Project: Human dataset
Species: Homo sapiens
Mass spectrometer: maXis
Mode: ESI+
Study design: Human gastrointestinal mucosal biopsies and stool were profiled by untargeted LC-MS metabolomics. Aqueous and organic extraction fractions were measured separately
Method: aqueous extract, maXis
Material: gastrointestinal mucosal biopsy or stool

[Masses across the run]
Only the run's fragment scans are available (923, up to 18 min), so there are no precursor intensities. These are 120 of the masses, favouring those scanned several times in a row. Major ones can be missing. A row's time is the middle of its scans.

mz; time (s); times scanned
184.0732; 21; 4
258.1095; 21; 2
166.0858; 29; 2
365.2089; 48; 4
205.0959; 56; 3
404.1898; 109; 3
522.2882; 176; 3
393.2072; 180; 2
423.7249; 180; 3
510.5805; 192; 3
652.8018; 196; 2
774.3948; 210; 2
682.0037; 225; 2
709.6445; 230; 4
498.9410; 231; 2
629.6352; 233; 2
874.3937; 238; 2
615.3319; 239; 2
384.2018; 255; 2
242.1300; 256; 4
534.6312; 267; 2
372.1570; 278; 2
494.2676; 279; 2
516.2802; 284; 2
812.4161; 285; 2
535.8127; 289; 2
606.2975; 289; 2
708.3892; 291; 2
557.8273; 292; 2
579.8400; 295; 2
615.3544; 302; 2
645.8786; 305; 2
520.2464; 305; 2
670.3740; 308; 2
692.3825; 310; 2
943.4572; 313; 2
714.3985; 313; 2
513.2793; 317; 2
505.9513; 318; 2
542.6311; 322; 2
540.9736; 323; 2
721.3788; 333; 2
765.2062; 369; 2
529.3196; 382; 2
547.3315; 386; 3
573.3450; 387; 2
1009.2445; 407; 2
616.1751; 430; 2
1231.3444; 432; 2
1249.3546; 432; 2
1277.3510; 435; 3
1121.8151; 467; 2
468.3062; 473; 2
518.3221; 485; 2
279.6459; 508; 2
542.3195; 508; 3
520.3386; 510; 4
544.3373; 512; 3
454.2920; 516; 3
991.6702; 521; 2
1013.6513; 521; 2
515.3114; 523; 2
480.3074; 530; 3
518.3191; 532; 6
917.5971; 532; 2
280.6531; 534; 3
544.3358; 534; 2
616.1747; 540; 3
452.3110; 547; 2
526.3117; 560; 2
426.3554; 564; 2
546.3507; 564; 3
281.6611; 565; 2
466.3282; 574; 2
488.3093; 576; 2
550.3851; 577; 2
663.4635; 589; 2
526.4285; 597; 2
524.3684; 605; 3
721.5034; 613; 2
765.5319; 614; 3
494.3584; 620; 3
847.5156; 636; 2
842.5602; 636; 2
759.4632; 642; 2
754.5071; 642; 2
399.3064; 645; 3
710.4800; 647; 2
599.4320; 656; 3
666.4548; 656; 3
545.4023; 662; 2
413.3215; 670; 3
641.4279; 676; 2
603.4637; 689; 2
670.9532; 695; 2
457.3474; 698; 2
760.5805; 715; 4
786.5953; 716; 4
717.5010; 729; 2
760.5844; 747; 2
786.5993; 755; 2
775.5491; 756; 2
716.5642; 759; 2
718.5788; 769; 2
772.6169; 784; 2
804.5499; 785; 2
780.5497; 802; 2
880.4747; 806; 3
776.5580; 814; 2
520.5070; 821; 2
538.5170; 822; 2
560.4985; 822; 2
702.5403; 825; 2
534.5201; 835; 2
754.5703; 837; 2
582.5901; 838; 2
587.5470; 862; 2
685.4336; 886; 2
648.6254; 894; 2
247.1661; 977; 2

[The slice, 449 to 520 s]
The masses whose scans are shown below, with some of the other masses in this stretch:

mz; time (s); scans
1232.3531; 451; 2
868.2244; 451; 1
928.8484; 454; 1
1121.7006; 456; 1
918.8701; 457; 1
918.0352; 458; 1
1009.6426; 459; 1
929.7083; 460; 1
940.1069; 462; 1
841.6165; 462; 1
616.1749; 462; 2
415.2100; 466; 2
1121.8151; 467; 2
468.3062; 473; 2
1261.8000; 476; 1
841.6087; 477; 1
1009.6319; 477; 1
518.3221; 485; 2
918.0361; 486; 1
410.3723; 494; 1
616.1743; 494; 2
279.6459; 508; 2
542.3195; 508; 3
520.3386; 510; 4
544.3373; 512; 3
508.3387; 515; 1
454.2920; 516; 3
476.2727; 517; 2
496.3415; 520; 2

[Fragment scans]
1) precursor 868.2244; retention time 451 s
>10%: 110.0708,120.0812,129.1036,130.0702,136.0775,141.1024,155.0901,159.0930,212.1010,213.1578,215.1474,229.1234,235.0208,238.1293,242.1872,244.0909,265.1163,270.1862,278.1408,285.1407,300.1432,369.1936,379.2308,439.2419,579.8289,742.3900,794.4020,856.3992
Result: By mass alone: 129.1036 C6H13N2O+, 120.0812 C8H10N+. Possible markers: 120.0812 (phenylalanine immonium). Formula: undetermined. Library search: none.

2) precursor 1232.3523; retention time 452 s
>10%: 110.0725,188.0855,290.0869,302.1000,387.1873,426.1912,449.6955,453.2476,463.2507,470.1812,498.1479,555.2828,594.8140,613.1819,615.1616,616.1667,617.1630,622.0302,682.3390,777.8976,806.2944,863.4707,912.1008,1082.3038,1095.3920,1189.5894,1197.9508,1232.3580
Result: Formula: undetermined. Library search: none.

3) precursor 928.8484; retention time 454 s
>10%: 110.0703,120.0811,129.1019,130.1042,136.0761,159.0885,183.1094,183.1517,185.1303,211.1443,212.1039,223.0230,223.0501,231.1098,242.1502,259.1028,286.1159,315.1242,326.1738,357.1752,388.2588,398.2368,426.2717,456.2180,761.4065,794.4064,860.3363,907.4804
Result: By mass alone: 120.0811 C8H10N+. Possible markers: 120.0811 (phenylalanine immonium). Formula: undetermined. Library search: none.

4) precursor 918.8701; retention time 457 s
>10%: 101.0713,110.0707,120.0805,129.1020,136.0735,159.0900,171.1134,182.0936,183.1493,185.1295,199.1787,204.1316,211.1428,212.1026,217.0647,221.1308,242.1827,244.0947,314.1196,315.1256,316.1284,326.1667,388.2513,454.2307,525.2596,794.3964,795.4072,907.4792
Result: By mass alone: 120.0805 C8H10N+, 101.0713 C4H9N2O+. Possible markers: 120.0805 (phenylalanine immonium). Formula: undetermined. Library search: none.

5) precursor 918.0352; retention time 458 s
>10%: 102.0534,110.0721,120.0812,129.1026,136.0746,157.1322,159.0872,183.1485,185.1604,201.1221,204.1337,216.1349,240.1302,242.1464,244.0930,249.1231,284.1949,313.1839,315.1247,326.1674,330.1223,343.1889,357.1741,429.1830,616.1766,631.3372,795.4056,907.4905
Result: By mass alone: 120.0812 C8H10N+. Possible markers: 120.0812 (phenylalanine immonium). Formula: undetermined. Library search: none.

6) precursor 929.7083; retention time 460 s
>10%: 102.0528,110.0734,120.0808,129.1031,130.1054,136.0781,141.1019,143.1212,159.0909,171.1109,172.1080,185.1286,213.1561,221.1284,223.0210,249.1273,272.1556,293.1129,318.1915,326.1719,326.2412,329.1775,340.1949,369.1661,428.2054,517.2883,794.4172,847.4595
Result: By mass alone: 129.1031 C6H13N2O+, 120.0808 C8H10N+. Possible markers: 120.0808 (phenylalanine immonium). Formula: undetermined. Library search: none.

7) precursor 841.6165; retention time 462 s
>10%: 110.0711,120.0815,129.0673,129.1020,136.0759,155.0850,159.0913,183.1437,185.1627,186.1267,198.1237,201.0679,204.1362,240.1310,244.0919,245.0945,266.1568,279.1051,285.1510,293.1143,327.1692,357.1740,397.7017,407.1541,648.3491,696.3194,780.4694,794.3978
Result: By mass alone: 159.0913 C10H11N2+, 120.0815 C8H10N+. Possible markers: 159.0913 (tryptophan immonium), 120.0815 (phenylalanine immonium). Formula: undetermined. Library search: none.

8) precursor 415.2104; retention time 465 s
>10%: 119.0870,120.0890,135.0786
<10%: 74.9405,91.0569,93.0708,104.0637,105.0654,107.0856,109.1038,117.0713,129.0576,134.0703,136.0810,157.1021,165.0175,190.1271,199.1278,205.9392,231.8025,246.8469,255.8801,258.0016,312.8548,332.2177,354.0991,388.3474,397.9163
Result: Tentative composition C22H32NaO6+.

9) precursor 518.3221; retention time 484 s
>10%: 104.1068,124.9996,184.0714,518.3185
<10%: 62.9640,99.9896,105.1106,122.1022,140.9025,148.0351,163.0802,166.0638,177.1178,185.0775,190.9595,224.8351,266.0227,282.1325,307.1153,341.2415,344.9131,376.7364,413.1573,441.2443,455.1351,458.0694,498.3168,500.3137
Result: Composition C26H49NO7P+; not identified further. This scan alone may not settle the call.

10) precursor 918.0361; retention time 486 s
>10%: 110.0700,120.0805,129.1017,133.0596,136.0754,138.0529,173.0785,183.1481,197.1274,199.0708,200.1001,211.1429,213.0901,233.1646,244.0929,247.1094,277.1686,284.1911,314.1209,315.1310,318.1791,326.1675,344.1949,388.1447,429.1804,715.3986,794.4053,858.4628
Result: By mass alone: 120.0805 C8H10N+. Possible markers: 120.0805 (phenylalanine immonium). Formula: undetermined. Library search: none.

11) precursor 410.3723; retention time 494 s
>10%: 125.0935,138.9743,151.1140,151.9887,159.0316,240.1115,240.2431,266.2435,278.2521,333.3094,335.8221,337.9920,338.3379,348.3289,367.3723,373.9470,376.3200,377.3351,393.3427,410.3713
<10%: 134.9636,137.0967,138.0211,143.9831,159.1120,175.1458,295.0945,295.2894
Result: Candidate ion formulas, none certain: C24H48N3O2+, score 0.21. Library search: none.

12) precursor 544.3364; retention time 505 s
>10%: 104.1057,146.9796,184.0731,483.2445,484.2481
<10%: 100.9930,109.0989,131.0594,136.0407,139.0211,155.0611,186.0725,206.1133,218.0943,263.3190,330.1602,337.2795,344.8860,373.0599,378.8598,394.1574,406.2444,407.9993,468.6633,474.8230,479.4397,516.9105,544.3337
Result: Tentative composition C28H51NO7P+. (p = 0.56).
Peaks: 218.0943 = C9H17NO3P+; 184.0731 = C5H15NO4P+

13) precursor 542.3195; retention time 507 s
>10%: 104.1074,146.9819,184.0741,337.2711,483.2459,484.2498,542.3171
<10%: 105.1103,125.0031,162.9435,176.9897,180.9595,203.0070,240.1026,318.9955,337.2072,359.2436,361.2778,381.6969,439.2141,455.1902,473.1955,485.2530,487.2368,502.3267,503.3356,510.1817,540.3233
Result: Ion C26H50NNaO7P+, likely [M+Na]+ of C26H50NO7P; structure open. (p = 0.97).
Peaks: 542.3171 = C26H50NNaO7P+ (precursor); 483.2459 = C23H41NaO7P+ (loss of C3H9N); 337.2711 = C19H38NaO3+; 146.9819 = C2H5NaO4P+; 104.1074 = C5H14NO+

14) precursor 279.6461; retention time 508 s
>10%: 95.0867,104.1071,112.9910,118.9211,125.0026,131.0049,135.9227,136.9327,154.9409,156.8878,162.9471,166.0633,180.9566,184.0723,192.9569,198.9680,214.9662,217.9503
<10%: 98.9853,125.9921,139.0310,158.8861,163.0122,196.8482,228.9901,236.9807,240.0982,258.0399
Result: Formula: undetermined. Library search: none.

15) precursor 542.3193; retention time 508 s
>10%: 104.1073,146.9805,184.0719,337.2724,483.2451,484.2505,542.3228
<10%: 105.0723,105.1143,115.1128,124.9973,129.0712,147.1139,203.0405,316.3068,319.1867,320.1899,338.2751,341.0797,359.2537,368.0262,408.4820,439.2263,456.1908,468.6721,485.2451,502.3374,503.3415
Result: Tentative composition C26H50NNaO7P+. (p = 0.70).
Peaks: 542.3228 = C26H50NNaO7P+ (precursor); 483.2451 = C23H41NaO7P+ (loss of C3H9N); 359.2537 = C21H36NaO3+ (loss of C5H14NO4P); 319.1867 = C17H28NaO4+; 104.1073 = C5H14NO+

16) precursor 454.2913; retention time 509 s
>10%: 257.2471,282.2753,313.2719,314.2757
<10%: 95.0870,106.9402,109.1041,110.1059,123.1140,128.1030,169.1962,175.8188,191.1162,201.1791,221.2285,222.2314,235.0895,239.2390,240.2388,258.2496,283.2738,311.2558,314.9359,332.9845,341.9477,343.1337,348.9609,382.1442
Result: [M+H]+ of LPE 16:0, C21H44NO7P (rule-based lipid annotation). The spectrum gives chain length, not branching or attachment site.
Peaks: 313.2719 = C19H37O3+ (loss of C2H8NO4P); 257.2471 = C16H33O2+ (loss of C5H12NO5P); 239.2390 = C16H31O+

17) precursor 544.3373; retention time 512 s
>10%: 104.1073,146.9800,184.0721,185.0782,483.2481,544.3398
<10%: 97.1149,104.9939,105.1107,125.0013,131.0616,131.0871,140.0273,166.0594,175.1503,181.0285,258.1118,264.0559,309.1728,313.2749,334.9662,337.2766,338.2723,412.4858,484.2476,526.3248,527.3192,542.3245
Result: A weak lead: LPC 20:4, C28H50NO7P, [M+H]+. (p = 0.55).
Peaks: 544.3398 = C28H51NO7P+ (precursor); 337.2766 = C21H37O3+; 184.0721 = C5H15NO4P+; 104.1073 = C5H14NO+

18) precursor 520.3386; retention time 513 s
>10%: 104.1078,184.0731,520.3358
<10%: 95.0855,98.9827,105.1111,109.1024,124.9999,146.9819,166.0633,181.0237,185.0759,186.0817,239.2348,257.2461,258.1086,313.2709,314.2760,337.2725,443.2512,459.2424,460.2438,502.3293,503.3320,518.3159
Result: Appears at about the same time as scan 13, and the two masses fit one molecule, C26H50NO7P, as [M+Na]+ there and [M+H]+ here. That would make the ion C26H51NO7P+.
Peaks: 520.3358 = C26H51NO7P+ (precursor); 502.3293 = C26H49NO6P+ (loss of H2O); 184.0731 = C5H15NO4P+; 124.9999 = C2H6O4P+; 104.1078 = C5H14NO+

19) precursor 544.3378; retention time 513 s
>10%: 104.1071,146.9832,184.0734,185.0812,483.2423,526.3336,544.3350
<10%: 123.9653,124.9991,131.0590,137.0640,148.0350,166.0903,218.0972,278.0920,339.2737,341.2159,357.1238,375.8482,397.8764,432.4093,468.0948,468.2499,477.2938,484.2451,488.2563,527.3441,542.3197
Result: Ion C28H51NO7P+, likely [M+H]+ of C28H50NO7P; structure open. (p = 0.85).
Peaks: 544.3350 = C28H51NO7P+ (precursor); 526.3336 = C28H49NO6P+ (loss of H2O); 218.0972 = C16H12N+; 185.0812 = C9H13O4+; 184.0734 = C5H15NO4P+; 146.9832 = C4H4O4P+; 124.9991 = C2H6O4P+; 104.1071 = C5H14NO+

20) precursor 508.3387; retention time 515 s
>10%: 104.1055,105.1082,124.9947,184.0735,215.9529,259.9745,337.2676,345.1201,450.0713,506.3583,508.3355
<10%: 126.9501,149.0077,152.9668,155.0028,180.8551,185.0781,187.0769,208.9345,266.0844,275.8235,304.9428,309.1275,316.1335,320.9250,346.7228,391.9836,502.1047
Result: Likely the lipid LPC 17:1 (C25H50NO7P, [M+H]+).

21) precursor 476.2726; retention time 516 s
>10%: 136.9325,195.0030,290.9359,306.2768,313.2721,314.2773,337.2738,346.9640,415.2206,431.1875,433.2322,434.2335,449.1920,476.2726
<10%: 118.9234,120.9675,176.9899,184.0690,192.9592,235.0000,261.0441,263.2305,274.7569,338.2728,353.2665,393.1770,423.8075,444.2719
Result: Appears at about the same time as scan 16, and together they fit one molecule, C21H44NO7P, as [M+H]+ there and [M+Na]+ here. Likely the lipid LPE 16:0 (C21H44NO7P, [M+Na]+). (p = 0.76).
Peaks: 476.2726 = C21H44NNaO7P+ (precursor); 433.2322 = C19H39NaO7P+ (loss of C2H5N); 415.2206 = C19H37NaO6P+ (loss of C2H7NO); 353.2665 = C19H38NaO4+ (loss of C2H6NO3P); 313.2721 = C19H37O3+ (loss of C2H7NNaO4P); 306.2768 = C18H37NNaO+ (loss of C3H7O6P); 195.0030 = C3H9NaO6P+; 120.9675 = C2H2O4P+

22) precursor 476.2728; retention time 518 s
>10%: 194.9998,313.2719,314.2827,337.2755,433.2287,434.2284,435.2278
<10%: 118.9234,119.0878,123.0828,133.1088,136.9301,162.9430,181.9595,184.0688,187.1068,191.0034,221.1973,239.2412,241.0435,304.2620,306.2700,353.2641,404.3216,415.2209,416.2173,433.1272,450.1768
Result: Elutes with scan 16, and together they fit one molecule, C21H44NO7P, as [M+H]+ there and [M+Na]+ here. That would make the ion C21H44NNaO7P+.

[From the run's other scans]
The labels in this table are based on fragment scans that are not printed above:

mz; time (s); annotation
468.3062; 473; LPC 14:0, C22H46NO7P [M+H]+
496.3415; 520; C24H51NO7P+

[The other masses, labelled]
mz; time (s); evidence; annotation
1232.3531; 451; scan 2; not assigned
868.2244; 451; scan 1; not assigned
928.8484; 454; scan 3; not assigned
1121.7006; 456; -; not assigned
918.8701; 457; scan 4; not assigned
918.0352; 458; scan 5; not assigned
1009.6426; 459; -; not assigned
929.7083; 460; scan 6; not assigned
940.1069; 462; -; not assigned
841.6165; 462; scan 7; not assigned
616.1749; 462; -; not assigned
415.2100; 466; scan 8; tentatively C22H32NaO6+
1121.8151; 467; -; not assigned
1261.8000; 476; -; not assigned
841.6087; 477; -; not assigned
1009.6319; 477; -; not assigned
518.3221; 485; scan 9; probably C26H49NO7P+
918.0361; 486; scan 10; not assigned
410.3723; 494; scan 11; not assigned
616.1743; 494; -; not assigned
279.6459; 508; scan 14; not assigned
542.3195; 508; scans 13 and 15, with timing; probably [M+Na]+ of the molecule that gives 520.3386 (C26H50NO7P)
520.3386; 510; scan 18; probably C26H50NO7P [M+H]+
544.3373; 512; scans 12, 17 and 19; tentatively LPC 20:4, C28H50NO7P [M+H]+
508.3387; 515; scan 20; likely LPC 17:1, C25H50NO7P [M+H]+
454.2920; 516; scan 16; LPE 16:0, C21H44NO7P [M+H]+
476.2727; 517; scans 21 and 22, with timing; probably [M+Na]+ of the molecule that gives 454.2920 (LPE 16:0)

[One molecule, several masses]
- At 510 s, 2 masses probably come from one molecule, C26H50NO7P: 520.3386 [M+H]+ and 542.3195 [M+Na]+.
- At 516 s, 2 masses probably come from one molecule, LPE 16:0 (C21H44NO7P): 454.2920 [M+H]+ and 476.2727 [M+Na]+.